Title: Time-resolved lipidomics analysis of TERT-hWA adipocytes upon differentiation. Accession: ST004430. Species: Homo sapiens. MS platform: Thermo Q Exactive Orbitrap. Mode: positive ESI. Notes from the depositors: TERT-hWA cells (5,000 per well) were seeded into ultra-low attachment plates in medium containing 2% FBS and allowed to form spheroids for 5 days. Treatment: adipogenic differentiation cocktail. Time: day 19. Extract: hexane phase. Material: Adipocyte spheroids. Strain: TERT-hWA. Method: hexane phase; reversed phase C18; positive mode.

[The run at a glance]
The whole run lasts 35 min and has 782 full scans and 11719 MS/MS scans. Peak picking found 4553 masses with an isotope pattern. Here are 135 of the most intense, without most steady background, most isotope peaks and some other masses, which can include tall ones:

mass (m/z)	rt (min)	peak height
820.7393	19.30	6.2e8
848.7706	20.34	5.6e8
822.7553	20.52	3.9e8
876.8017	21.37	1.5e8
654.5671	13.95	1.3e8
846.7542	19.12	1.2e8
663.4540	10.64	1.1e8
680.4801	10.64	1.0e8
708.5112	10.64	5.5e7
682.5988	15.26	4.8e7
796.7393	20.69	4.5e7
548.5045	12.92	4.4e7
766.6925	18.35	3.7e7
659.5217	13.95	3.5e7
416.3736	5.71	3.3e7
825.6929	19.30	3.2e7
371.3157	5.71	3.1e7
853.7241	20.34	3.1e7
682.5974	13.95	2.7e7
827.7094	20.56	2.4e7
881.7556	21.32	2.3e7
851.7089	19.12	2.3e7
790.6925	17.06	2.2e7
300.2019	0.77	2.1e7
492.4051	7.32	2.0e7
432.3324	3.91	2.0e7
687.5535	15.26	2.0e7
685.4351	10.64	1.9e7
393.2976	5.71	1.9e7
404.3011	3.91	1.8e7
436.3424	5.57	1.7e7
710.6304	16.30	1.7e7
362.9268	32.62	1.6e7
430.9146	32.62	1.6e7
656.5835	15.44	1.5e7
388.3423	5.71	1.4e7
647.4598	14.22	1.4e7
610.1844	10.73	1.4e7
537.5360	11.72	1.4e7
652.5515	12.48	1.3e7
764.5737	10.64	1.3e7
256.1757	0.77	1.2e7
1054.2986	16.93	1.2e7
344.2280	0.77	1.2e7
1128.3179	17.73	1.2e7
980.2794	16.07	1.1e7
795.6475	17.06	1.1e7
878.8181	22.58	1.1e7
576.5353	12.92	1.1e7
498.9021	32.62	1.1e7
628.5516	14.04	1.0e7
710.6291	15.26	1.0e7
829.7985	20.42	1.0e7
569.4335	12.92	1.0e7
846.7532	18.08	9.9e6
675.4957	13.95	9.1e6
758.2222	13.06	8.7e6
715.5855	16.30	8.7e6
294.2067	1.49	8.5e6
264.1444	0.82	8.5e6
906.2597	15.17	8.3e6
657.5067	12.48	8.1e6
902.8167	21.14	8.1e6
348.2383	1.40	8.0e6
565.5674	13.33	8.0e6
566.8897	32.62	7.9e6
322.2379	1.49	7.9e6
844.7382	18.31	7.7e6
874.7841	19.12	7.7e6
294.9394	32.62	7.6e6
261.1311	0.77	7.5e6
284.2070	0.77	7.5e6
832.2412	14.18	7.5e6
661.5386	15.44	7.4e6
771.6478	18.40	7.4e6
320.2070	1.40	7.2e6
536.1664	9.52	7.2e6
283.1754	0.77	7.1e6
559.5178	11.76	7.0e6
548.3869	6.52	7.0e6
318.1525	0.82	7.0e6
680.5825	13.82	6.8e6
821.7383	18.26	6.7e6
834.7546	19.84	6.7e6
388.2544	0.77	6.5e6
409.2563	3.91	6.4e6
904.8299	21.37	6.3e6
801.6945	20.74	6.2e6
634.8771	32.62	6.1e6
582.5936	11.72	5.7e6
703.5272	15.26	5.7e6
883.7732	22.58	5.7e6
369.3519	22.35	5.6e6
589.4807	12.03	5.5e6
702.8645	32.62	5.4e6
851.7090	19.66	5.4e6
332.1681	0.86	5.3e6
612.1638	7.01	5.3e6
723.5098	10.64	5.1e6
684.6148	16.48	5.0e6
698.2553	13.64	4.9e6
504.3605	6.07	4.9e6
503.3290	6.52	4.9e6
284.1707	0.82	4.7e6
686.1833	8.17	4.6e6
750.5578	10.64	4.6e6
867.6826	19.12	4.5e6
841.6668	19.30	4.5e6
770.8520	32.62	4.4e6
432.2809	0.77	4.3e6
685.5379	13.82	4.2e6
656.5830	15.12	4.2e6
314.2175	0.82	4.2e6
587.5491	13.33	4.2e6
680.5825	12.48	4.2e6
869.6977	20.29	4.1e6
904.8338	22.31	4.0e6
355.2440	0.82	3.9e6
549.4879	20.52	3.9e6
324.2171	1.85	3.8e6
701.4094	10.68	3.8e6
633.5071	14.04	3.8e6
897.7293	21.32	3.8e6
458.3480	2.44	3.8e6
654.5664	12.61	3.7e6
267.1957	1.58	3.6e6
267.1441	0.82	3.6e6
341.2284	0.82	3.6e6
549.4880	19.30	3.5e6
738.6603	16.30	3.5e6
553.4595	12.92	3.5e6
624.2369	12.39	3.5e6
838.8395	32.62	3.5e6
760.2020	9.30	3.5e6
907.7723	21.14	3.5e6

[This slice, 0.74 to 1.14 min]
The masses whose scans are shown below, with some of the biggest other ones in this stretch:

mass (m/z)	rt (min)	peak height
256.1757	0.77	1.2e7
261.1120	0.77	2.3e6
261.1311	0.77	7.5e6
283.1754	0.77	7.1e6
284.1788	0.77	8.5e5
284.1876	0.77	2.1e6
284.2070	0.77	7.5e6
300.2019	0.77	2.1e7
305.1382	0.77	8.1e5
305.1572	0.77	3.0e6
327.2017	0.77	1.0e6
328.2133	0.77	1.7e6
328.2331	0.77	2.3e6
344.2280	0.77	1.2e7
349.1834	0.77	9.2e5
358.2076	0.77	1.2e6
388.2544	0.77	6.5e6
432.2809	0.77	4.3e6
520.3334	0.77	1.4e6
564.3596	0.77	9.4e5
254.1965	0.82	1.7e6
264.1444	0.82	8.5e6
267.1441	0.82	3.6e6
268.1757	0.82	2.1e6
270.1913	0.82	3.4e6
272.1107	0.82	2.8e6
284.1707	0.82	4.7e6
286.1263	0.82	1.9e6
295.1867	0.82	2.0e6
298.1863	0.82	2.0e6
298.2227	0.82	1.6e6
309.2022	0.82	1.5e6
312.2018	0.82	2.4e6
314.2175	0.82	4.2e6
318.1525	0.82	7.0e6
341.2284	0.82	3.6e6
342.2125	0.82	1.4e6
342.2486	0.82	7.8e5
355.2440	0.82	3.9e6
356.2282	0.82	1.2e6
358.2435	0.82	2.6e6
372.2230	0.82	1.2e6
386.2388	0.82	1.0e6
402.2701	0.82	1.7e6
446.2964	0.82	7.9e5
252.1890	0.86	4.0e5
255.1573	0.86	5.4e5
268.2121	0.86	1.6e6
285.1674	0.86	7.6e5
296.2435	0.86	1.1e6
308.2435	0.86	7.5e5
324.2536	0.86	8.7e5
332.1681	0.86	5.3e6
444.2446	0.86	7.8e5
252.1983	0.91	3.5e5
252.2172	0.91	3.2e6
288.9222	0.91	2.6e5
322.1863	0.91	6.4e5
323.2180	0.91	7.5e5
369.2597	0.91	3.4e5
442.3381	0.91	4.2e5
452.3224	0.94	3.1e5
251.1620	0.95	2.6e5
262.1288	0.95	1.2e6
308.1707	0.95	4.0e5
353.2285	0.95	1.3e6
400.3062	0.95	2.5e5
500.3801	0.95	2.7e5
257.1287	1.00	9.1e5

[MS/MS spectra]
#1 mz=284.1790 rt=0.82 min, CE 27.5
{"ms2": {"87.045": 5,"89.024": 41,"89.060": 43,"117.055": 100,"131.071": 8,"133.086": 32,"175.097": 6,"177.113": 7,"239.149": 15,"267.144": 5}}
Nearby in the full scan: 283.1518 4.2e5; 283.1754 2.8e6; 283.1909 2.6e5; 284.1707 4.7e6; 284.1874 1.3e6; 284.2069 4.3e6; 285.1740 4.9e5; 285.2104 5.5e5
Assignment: Tentatively Hexaethylene glycol, OCCOCCOCCOCCOCCOCCO (C12H26O7, [M+H]+). What was isolated is the M+1 isotope of that ion. Estimated probability 0.52. The spectrum may be mixed.

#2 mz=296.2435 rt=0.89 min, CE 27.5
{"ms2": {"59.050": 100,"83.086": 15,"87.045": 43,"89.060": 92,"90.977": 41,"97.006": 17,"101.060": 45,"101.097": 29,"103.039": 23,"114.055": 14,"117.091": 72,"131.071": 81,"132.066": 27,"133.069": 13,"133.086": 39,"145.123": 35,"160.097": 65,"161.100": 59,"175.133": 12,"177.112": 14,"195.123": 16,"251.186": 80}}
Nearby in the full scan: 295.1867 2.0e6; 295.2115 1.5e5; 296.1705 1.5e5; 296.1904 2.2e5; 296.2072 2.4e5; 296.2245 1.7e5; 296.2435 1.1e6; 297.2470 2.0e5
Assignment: Best ion formula, uncertain: C14H34NO5+. This spectrum alone may not be enough to confirm it. Estimated probability 0.82.
Annotated peaks:
  251.186 = C12H27O5+ (C2H7N lost)
  195.123 = C8H19O5+ (C6H15N lost)
  160.097 = C7H14NO3+
  145.123 = C8H17O2+
  133.086 = C6H13O3+
  131.071 = C6H11O3+
  117.091 = C6H13O2+
  103.039 = C4H7O3+
  101.097 = C6H13O+
  101.060 = C5H9O2+
  89.060 = C4H9O2+
  87.045 = C4H7O2+
  83.086 = C6H11+
  59.050 = C3H7O+

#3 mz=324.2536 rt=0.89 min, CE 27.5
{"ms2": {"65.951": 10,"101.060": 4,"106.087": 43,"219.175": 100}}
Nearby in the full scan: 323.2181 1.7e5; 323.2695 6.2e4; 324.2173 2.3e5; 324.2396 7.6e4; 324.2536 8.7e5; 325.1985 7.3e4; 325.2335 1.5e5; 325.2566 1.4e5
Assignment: Tentatively 4-[[bis(2-hydroxyethyl)amino]methyl]-2,6-ditert-butylphenol, CC(C)(C)c1cc(CN(CCO)CCO)cc(C(C)(C)C)c1O (C19H33NO3, [M+H]+). Estimated probability 0.60.
Chance of each structure for C19H33NO3 [M+H]+:
  60% 4-[[bis(2-hydroxyethyl)amino]methyl]-2,6-ditert-butylphenol, CC(C)(C)c1cc(CN(CCO)CCO)cc(C(C)(C)C)c1O
  4% 2-[[bis(2-hydroxyethyl)amino]methyl]-4,6-ditert-butylphenol, CC(C)(C)c1cc(CN(CCO)CCO)c(O)c(C(C)(C)C)c1
  4% CC(C)(C)CC(C)(C)c1ccc(O)c(CN(CCO)CCO)c1
  32% other
Annotated peaks:
  219.175 = C15H23O+ (C4H11NO2 lost)
  106.087 = C4H12NO2+
  101.060 = C5H9O2+

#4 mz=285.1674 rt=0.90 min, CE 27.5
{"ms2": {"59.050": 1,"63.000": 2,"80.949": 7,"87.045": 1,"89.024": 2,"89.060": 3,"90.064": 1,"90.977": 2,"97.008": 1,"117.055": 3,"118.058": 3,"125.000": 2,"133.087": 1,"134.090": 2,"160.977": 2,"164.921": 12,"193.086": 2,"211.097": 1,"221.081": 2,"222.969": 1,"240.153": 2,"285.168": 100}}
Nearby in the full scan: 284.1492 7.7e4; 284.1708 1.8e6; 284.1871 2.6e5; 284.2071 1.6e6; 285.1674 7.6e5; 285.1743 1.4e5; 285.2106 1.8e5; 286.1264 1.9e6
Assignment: Best ion formula, uncertain: C13H26NaO5+. This ion alone may not settle the call.

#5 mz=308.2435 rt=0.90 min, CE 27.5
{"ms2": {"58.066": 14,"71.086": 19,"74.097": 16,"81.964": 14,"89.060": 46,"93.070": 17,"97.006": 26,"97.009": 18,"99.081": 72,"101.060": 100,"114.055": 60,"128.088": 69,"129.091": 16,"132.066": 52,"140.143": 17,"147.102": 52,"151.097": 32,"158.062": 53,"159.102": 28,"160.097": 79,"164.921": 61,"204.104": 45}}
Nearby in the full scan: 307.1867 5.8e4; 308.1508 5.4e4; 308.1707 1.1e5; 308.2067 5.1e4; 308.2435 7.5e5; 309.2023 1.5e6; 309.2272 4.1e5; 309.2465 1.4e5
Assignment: Best ion formula, uncertain: C15H34NO5+. Estimated probability 0.56.
Annotated peaks:
  160.097 = C7H14NO3+
  159.102 = C8H15O3+
  151.097 = C6H15O4+ (C9H19NO lost)
  147.102 = C7H15O3+ (C8H19NO2 lost)
  101.060 = C5H9O2+
  99.081 = C6H11O+
  93.070 = C7H9+
  89.060 = C4H9O2+
  71.086 = C5H11+

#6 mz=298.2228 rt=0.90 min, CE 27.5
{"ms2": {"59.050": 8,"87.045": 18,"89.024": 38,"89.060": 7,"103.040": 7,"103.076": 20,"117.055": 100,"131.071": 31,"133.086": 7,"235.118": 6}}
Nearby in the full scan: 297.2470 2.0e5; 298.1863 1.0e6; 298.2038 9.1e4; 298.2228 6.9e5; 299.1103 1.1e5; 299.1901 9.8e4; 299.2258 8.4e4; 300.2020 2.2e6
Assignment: Small ions: 89.060 C4H9O2+, 89.024 C3H5O3+, 87.045 C4H7O2+. The spectrum may be mixed.

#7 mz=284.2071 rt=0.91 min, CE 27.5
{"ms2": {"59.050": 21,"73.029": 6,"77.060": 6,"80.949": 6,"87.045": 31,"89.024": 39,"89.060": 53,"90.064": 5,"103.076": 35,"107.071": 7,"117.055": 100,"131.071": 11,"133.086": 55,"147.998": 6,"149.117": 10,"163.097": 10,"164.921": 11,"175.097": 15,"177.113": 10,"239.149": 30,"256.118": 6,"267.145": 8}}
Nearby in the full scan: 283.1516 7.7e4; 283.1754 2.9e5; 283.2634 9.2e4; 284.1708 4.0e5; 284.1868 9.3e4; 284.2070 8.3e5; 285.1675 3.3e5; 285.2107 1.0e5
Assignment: Ion C12H30NO6+, likely [M+NH4]+ of C12H26O6; structure open. Estimated probability 0.75.
Annotated peaks:
  239.149 = C10H23O6+ (C2H7N lost)
  149.117 = C7H17O3+ (C5H13NO3 lost)
  133.086 = C6H13O3+
  131.071 = C6H11O3+
  117.055 = C5H9O3+
  107.071 = C4H11O3+ (C8H19NO3 lost)
  103.076 = C5H11O2+
  89.060 = C4H9O2+
  89.024 = C3H5O3+
  87.045 = C4H7O2+
  77.060 = C3H9O2+
  73.029 = C3H5O2+
  59.050 = C3H7O+

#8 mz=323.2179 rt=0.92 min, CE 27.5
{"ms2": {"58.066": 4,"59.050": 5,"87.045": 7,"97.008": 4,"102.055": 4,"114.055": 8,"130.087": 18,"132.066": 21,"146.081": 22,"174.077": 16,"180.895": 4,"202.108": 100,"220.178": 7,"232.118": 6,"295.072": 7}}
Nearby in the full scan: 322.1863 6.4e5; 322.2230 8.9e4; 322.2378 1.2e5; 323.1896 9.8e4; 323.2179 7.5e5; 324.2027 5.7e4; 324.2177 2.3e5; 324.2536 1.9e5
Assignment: Best ion formula, uncertain: C14H31N2O6+. This ion alone may not settle the call. Much of the strong signal is not assigned to this ion.

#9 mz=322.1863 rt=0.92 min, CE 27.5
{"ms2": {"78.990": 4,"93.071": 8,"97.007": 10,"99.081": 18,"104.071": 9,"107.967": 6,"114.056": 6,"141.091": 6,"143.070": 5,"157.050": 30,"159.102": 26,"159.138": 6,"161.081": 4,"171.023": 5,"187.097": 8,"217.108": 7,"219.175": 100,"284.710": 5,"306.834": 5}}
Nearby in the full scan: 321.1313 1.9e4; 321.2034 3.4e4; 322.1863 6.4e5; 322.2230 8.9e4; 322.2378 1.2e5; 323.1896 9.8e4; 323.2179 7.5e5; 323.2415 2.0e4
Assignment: Small ions: 159.138 C9H19O2+, 159.102 C8H15O3+, 141.091 C8H13O2+, 114.056 C5H8NO2+, 104.071 C4H10NO2+, 99.081 C6H11O+, 93.071 C7H9+.

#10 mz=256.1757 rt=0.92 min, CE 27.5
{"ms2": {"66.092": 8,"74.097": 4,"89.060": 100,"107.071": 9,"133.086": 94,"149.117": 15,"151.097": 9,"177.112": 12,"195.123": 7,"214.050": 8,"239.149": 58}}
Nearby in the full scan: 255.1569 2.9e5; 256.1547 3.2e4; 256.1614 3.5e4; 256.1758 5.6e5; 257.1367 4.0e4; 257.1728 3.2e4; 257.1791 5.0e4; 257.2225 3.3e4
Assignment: [M+NH4]+ of C10H22O6, probably pentaethylene glycol, OCCOCCOCCOCCOCCO. Estimated probability 0.89. Likely class: Organooxygen compounds.
Chance of each structure for C10H22O6 [M+NH4]+:
  89% pentaethylene glycol, OCCOCCOCCOCCOCCO
  11% other
Annotated peaks:
  239.149 = C10H23O6+ (NH3 lost)
  195.123 = C8H19O5+ (C2H7NO lost)
  177.112 = C8H17O4+
  151.097 = C6H15O4+ (C4H11NO2 lost)
  149.117 = C7H17O3+ (C3H9NO3 lost)
  133.086 = C6H13O3+
  107.071 = C4H11O3+ (C6H15NO3 lost)
  89.060 = C4H9O2+

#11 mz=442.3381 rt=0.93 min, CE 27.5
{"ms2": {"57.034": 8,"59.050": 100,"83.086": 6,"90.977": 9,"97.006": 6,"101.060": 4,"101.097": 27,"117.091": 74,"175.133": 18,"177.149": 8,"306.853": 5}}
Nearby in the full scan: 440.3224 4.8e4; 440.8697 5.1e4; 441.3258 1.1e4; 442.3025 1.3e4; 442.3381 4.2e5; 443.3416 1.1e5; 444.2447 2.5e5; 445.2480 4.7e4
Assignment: [M+NH4]+ of C21H44O8, probably PPG (7), CC(O)COC(C)COC(C)COC(C)COC(C)COC(C)COC(C)CO. Estimated probability 0.84. Likely class: Organooxygen compounds.
Chance of each structure for C21H44O8 [M+NH4]+:
  84% PPG (7), CC(O)COC(C)COC(C)COC(C)COC(C)COC(C)COC(C)CO
  3% CC(O)COCC(C)OCC(C)OCC(C)OCC(C)OCC(C)OCC(C)O
  13% other
Annotated peaks:
  177.149 = C9H21O3+
  175.133 = C9H19O3+
  117.091 = C6H13O2+
  101.097 = C6H13O+
  101.060 = C5H9O2+
  83.086 = C6H11+
  59.050 = C3H7O+
  57.034 = C3H5O+

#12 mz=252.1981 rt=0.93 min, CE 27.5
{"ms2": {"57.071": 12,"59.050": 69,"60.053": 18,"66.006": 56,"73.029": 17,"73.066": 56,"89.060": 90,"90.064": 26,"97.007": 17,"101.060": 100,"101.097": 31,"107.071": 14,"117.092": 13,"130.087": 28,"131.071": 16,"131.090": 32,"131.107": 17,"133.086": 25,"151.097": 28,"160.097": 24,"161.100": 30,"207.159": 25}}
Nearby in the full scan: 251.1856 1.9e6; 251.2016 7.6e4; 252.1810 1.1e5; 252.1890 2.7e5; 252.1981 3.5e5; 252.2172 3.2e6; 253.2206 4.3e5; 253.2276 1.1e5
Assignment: Best ion formula, uncertain: C15H26NO2+. Estimated probability 0.65. The spectrum may be mixed.
Annotated peaks:
  131.107 = C7H15O2+ (C8H11N lost)
  130.087 = C6H12NO2+ (C9H14 lost)
  117.092 = C6H13O2+ (C9H13N lost)
  101.097 = C6H13O+ (C9H13NO lost)
  101.060 = C5H9O2+ (C10H17N lost)
  73.066 = C4H9O+ (C11H17NO lost)
  73.029 = C3H5O2+ (C12H21N lost)
  59.050 = C3H7O+ (C12H19NO lost)
  57.071 = C4H9+ (C11H17NO2 lost)

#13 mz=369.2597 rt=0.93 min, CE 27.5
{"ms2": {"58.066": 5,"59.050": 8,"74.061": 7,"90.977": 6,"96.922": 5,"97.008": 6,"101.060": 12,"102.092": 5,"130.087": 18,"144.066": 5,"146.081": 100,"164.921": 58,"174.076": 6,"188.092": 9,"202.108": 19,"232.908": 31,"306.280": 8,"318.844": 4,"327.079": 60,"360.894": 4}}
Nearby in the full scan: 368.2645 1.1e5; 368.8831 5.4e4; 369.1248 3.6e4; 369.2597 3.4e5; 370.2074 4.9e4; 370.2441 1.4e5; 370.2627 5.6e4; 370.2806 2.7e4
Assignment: Small ions: 146.081 C6H12NO3+, 130.087 C6H12NO2+, 101.060 C5H9O2+, 74.061 C3H8NO+, 59.050 C3H7O+.

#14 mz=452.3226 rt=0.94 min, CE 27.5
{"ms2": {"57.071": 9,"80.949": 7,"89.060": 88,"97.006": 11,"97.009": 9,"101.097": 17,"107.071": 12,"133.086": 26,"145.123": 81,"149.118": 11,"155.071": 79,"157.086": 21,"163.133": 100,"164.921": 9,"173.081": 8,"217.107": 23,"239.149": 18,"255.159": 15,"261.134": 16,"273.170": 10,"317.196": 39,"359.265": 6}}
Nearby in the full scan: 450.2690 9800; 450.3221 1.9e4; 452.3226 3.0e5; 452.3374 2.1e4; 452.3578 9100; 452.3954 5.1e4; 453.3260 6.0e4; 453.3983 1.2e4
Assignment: [M+NH4]+ of C22H42O8, probably Bis[2-(2-butoxyethoxy)ethyl] hexandioate, CCCCOCCOCCOC(=O)CCCCC(=O)OCCOCCOCCCC. Estimated probability 0.71.
Chance of each structure for C22H42O8 [M+NH4]+:
  71% Bis[2-(2-butoxyethoxy)ethyl] hexandioate, CCCCOCCOCCOC(=O)CCCCC(=O)OCCOCCOCCCC
  29% other
Annotated peaks:
  239.149 = C10H23O6+
  217.107 = C10H17O5+
  173.081 = C8H13O4+
  163.133 = C8H19O3+
  157.086 = C8H13O3+
  155.071 = C8H11O3+
  149.118 = C7H17O3+
  145.123 = C8H17O2+
  133.086 = C6H13O3+
  107.071 = C4H11O3+
  101.097 = C6H13O+
  89.060 = C4H9O2+
  57.071 = C4H9+

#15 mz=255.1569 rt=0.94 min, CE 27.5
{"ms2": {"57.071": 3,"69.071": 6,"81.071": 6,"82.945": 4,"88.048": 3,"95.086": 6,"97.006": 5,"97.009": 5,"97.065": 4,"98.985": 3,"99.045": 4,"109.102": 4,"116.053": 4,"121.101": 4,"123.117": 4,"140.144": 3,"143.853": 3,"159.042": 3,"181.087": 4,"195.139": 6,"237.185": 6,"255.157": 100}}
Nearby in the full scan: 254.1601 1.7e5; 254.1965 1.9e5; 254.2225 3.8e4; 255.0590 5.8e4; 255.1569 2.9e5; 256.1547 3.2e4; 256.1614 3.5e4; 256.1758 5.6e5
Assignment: Best ion formula, uncertain: C12H24NaO4+. Estimated probability 0.54.
Annotated peaks:
  255.157 = C12H24NaO4+ (precursor)
  195.139 = C12H19O2+
  123.117 = C9H15+
  121.101 = C9H13+
  109.102 = C8H13+
  99.045 = C5H7O2+
  97.065 = C6H9O+
  95.086 = C7H11+
  81.071 = C6H9+
  69.071 = C5H9+ (C7H15NaO4 lost)
  57.071 = C4H9+ (C8H15NaO4 lost)

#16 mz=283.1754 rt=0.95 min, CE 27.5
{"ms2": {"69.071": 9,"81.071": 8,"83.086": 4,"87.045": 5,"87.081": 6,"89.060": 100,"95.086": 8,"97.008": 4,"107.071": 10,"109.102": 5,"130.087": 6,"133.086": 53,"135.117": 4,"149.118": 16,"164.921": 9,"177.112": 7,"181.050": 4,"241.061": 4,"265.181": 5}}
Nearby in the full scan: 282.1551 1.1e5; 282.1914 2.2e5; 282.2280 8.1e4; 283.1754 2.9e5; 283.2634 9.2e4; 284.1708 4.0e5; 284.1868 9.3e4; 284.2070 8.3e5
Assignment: [M+H]+ of C12H26O7, probably Hexaethylene glycol, OCCOCCOCCOCCOCCOCCO. Estimated probability 0.82. Likely class: Organooxygen compounds.
Chance of each structure for C12H26O7 [M+H]+:
  82% Hexaethylene glycol, OCCOCCOCCOCCOCCOCCO
  18% other
Annotated peaks:
  177.112 = C8H17O4+ (C4H10O3 lost)
  149.118 = C7H17O3+ (C5H10O4 lost)
  135.117 = C10H15+
  133.086 = C6H13O3+ (C6H14O4 lost)
  109.102 = C8H13+
  107.071 = C4H11O3+ (C8H16O4 lost)
  95.086 = C7H11+
  89.060 = C4H9O2+ (C8H18O5 lost)
  87.081 = C5H11O+ (C7H16O6 lost)
  87.045 = C4H7O2+
  83.086 = C6H11+
  81.071 = C6H9+
  69.071 = C5H9+

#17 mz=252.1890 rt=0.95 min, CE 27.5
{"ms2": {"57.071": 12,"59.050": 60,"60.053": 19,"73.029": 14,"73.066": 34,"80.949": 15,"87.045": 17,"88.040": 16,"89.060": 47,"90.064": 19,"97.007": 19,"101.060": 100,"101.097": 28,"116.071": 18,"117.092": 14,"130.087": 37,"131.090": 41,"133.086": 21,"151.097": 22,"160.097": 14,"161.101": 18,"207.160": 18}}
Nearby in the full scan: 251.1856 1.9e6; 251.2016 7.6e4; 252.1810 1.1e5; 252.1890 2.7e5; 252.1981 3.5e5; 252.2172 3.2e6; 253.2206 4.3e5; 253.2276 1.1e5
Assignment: Ion C12H27O5+, likely [M+H]+ of C12H26O5; structure open. Estimated probability 0.92. Likely class: Organooxygen compounds. What was isolated is the M+1 isotope of that ion. The spectrum may be mixed.

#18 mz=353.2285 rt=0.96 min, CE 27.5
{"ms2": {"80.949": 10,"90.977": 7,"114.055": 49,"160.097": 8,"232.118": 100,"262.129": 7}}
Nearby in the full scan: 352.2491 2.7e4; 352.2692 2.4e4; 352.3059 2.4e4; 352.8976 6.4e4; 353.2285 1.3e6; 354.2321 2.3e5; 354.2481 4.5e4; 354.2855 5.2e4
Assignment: Best ion formula, uncertain: C15H33N2O7+. This ion alone may not settle the call. Much of the strong signal is not assigned to this ion.

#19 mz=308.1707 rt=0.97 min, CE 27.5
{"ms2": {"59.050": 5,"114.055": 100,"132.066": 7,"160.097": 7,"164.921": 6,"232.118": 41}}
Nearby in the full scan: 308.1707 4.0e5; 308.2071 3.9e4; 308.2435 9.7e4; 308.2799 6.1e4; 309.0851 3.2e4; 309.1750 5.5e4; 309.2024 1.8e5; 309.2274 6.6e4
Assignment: Ion C13H26NO7+, likely [M+H]+ of C13H25NO7; structure open. Estimated probability 0.79.
Annotated peaks:
  232.118 = C10H18NO5+ (C3H8O2 lost)
  160.097 = C7H14NO3+ (C6H12O4 lost)
  132.066 = C5H10NO3+ (C8H16O4 lost)
  114.055 = C5H8NO2+ (C8H18O5 lost)
  59.050 = C3H7O+

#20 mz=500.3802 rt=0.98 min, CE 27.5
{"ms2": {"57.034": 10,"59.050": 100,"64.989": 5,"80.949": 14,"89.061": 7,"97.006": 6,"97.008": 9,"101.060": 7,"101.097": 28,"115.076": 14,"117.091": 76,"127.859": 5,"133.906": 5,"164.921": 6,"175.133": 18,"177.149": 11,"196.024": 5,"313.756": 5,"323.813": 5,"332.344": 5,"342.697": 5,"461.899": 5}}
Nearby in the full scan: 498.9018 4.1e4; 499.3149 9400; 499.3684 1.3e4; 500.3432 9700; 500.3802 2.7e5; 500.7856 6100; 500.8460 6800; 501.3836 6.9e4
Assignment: [M+NH4]+ of C24H50O9, probably PPG (8), CC(O)COC(C)COC(C)COC(C)COC(C)COC(C)COC(C)COC(C)CO. Estimated probability 0.85. Likely class: Organooxygen compounds.
Chance of each structure for C24H50O9 [M+NH4]+:
  85% PPG (8), CC(O)COC(C)COC(C)COC(C)COC(C)COC(C)COC(C)COC(C)CO
  15% other
Annotated peaks:
  177.149 = C9H21O3+
  175.133 = C9H19O3+
  117.091 = C6H13O2+
  115.076 = C6H11O2+
  101.097 = C6H13O+
  101.060 = C5H9O2+
  89.061 = C4H9O2+
  59.050 = C3H7O+
  57.034 = C3H5O+

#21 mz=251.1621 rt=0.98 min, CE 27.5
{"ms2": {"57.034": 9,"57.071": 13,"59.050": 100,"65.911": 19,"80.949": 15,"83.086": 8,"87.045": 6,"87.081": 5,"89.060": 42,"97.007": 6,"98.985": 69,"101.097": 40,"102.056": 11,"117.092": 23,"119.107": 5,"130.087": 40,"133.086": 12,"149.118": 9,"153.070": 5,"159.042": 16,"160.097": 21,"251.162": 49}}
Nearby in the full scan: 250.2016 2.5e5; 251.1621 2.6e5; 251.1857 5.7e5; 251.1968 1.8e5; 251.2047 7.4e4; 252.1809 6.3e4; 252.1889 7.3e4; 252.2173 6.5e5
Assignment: Small ions: 160.097 C7H14NO3+, 149.118 C7H17O3+, 133.086 C6H13O3+, 130.087 C6H12NO2+, 117.092 C6H13O2+, 102.056 C4H8NO2+, 101.097 C6H13O+, 89.060 C4H9O2+, 87.045 C4H7O2+, 83.086 C6H11+. The spectrum may be mixed.

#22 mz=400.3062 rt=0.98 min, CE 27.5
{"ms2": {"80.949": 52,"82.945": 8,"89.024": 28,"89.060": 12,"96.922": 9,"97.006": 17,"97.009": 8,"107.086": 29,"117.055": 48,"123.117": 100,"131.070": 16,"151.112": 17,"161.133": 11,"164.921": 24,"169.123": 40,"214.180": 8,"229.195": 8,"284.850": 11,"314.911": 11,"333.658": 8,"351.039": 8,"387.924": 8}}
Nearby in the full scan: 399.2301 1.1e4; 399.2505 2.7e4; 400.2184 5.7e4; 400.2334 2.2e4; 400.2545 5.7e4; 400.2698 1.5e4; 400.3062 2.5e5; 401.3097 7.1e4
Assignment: Best ion formula, uncertain: C22H42NO5+. Estimated probability 0.63.
Annotated peaks:
  169.123 = C10H17O2+
  161.133 = C12H17+
  151.112 = C10H15O+
  131.070 = C6H11O3+
  123.117 = C9H15+
  117.055 = C5H9O3+
  107.086 = C8H11+
  89.024 = C3H5O3+

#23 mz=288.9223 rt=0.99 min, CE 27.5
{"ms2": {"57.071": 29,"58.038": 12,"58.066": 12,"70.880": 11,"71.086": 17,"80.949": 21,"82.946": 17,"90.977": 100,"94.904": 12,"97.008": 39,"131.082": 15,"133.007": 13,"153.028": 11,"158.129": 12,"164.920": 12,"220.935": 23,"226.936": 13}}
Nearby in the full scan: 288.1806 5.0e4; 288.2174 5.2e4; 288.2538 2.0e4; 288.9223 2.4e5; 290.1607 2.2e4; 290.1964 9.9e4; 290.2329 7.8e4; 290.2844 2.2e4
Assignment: Small ions: 71.086 C5H11+, 58.066 C3H8N+, 57.071 C4H9+.

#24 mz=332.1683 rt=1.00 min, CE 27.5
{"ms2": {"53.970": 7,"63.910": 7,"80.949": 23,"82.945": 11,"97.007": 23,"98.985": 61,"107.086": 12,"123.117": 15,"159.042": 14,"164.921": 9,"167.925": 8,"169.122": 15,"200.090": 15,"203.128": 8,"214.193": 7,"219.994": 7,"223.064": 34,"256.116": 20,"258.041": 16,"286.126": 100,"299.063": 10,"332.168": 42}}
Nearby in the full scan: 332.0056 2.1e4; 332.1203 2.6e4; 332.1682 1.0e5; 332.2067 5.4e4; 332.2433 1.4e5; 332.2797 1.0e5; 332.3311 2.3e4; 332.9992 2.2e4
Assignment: Best ion formula, uncertain: C13H27NNaO7+. This ion alone may not settle the call. Estimated probability 0.90. The spectrum may be mixed.
Annotated peaks:
  332.168 = C13H27NNaO7+ (precursor)
  286.126 = C11H21NNaO6+ (C2H6O lost)
  256.116 = C10H19NNaO5+ (C3H8O2 lost)
  200.090 = C7H15NNaO4+ (C6H12O3 lost)
  169.122 = C10H17O2+
  123.117 = C9H15+
  107.086 = C8H11+

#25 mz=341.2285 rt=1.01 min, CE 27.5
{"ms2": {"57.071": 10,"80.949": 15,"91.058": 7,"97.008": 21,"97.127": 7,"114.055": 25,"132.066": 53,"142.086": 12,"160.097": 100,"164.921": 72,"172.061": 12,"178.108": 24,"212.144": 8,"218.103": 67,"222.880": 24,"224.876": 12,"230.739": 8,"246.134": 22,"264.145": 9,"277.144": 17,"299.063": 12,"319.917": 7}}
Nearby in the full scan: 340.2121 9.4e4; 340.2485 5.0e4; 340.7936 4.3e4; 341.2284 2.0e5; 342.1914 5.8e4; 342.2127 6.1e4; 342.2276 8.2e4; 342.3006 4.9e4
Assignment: Best ion formula, uncertain: C14H33N2O7+. This ion alone may not settle the call. Estimated probability 0.72.
Annotated peaks:
  264.145 = C11H22NO6+
  246.134 = C11H20NO5+
  178.108 = C7H16NO4+ (C7H17NO3 lost)
  172.061 = C7H10NO4+
  160.097 = C7H14NO3+
  142.086 = C7H12NO2+
  132.066 = C5H10NO3+
  114.055 = C5H8NO2+
  57.071 = C4H9+

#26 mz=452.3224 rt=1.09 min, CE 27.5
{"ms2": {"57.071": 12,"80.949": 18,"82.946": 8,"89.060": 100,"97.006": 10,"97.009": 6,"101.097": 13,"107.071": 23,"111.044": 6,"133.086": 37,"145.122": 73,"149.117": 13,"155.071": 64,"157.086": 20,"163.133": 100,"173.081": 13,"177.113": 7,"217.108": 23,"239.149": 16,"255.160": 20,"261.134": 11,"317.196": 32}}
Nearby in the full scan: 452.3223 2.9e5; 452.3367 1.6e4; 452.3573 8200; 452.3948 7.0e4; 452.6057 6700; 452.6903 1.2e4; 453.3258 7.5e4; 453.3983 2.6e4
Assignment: [M+NH4]+ of C22H42O8, probably Bis[2-(2-butoxyethoxy)ethyl] hexandioate, CCCCOCCOCCOC(=O)CCCCC(=O)OCCOCCOCCCC. Estimated probability 0.71.
Chance of each structure for C22H42O8 [M+NH4]+:
  71% Bis[2-(2-butoxyethoxy)ethyl] hexandioate, CCCCOCCOCCOC(=O)CCCCC(=O)OCCOCCOCCCC
  29% other
Annotated peaks:
  239.149 = C10H23O6+
  217.108 = C10H17O5+
  177.113 = C8H17O4+
  173.081 = C8H13O4+
  163.133 = C8H19O3+
  157.086 = C8H13O3+
  155.071 = C8H11O3+
  149.117 = C7H17O3+
  145.122 = C8H17O2+
  133.086 = C6H13O3+
  111.044 = C6H7O2+
  107.071 = C4H11O3+
  101.097 = C6H13O+
  89.060 = C4H9O2+
  57.071 = C4H9+

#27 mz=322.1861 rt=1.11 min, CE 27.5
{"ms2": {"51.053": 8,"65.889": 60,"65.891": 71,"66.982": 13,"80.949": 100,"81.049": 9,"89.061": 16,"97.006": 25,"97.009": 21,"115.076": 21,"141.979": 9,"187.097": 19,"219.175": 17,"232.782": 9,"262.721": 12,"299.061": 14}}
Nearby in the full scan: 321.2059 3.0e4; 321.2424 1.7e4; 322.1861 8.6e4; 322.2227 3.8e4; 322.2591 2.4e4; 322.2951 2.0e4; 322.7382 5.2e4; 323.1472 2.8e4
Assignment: Small ions: 115.076 C6H11O2+, 89.061 C4H9O2+. The spectrum may be mixed.

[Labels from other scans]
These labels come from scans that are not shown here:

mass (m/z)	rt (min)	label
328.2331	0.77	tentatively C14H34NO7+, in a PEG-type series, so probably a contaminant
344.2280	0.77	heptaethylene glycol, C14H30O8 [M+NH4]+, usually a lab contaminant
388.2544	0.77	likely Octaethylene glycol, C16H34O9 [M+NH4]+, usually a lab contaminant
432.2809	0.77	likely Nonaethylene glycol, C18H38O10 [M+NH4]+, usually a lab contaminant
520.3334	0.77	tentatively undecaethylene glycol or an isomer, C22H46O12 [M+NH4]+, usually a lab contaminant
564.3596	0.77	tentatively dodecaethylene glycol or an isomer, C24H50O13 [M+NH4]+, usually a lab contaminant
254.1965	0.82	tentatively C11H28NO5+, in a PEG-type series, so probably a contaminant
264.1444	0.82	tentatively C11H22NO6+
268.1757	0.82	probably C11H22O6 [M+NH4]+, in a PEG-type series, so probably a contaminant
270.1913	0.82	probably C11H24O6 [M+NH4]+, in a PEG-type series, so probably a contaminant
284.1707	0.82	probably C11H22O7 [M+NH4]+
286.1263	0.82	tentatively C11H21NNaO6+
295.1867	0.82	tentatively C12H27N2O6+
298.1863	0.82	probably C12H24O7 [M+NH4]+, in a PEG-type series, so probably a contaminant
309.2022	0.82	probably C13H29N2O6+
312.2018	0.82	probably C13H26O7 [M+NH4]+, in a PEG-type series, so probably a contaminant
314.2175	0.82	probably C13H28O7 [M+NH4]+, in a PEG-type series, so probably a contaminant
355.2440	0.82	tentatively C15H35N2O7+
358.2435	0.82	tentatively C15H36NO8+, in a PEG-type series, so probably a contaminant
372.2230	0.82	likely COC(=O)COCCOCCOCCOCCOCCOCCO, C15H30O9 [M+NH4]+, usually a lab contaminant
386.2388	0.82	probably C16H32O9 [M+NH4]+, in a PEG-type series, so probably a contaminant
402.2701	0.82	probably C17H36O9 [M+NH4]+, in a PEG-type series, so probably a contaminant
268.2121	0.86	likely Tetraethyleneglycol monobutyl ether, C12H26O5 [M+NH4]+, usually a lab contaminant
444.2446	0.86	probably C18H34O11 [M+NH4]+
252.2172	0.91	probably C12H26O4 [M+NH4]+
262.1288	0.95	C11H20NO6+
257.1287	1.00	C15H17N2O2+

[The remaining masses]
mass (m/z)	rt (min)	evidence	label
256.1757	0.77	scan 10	likely pentaethylene glycol, C10H22O6 [M+NH4]+, usually a lab contaminant
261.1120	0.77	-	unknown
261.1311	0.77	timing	probably [M+Na]+ of the molecule that gives 256.1757 (likely pentaethylene glycol), usually a lab contaminant
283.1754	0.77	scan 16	likely Hexaethylene glycol, C12H26O7 [M+H]+, usually a lab contaminant
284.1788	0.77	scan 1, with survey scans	probably an isotope peak of 283.1754
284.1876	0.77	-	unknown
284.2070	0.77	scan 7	probably C12H26O6 [M+NH4]+, in a PEG-type series, so probably a contaminant
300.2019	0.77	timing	probably [M+NH4]+ of the molecule that gives 283.1754 (likely Hexaethylene glycol), usually a lab contaminant
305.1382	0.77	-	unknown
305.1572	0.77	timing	probably [M+Na]+ of the molecule that gives 283.1754 (likely Hexaethylene glycol), usually a lab contaminant
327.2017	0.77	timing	probably [M+H]+ of the molecule that gives 344.2280 (heptaethylene glycol), usually a lab contaminant
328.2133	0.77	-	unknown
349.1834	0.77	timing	probably [M+Na]+ of the molecule that gives 344.2280 (heptaethylene glycol), usually a lab contaminant
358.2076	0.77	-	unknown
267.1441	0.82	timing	probably [M+H]+ of the molecule that gives 284.1707 (C11H22O7)
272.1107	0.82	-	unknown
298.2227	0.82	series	probably a PEG-type polymer or detergent, one of a series 44.026 Da apart in neutral mass
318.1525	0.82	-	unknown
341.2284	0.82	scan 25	tentatively C14H33N2O7+
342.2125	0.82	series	probably a PEG-type polymer or detergent, one of a series 44.026 Da apart in neutral mass
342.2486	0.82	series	probably a PEG-type polymer or detergent, one of a series 44.026 Da apart in neutral mass
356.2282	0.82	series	probably a PEG-type polymer or detergent, one of a series 44.026 Da apart in neutral mass
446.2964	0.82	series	probably a PEG-type polymer or detergent, one of a series 44.026 Da apart in neutral mass
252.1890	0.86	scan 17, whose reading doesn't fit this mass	unknown
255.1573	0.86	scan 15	tentatively C12H24NaO4+
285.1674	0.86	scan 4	tentatively C13H26NaO5+
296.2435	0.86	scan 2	tentatively C14H34NO5+
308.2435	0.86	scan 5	tentatively C15H34NO5+
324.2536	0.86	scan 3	tentatively 4-[[bis(2-hydroxyethyl)amino]methyl]-2,6-ditert-butylphenol, C19H33NO3 [M+H]+, usually a lab contaminant
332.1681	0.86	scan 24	tentatively C13H27NNaO7+ (the spectrum may be mixed)
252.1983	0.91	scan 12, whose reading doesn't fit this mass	unknown
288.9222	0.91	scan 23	unknown
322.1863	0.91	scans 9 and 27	unknown
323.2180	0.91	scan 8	tentatively C14H31N2O6+ (the spectrum may be mixed)
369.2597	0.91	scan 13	unknown
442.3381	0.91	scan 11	likely PPG (7), C21H44O8 [M+NH4]+, usually a lab contaminant
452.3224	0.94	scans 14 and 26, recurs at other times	likely Bis[2-(2-butoxyethoxy)ethyl] hexandioate, C22H42O8 [M+NH4]+, usually a lab contaminant (perhaps background, or a peak's tail)
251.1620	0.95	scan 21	unknown
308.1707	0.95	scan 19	probably C13H25NO7 [M+H]+
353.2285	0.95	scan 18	tentatively C15H33N2O7+ (the spectrum may be mixed)
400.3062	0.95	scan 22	tentatively C22H42NO5+
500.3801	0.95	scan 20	likely PPG (8), C24H50O9 [M+NH4]+, usually a lab contaminant

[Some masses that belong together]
- At 0.77 min, 2 masses probably come from one molecule, likely pentaethylene glycol (C10H22O6), usually a lab contaminant: 256.1757 [M+NH4]+ and 261.1311 [M+Na]+.
- At 0.77 min, 3 masses probably come from one molecule, likely Hexaethylene glycol (C12H26O7), usually a lab contaminant: 283.1754 [M+H]+, 305.1572 [M+Na]+ and 300.2019 [M+NH4]+.
- At 0.77 min, 3 masses probably come from one molecule, heptaethylene glycol (C14H30O8), usually a lab contaminant: 344.2280 [M+NH4]+, 327.2017 [M+H]+ and 349.1834 [M+Na]+.
- At 0.82 min, 2 masses probably come from one molecule, C11H22O7: 284.1707 [M+NH4]+ and 267.1441 [M+H]+.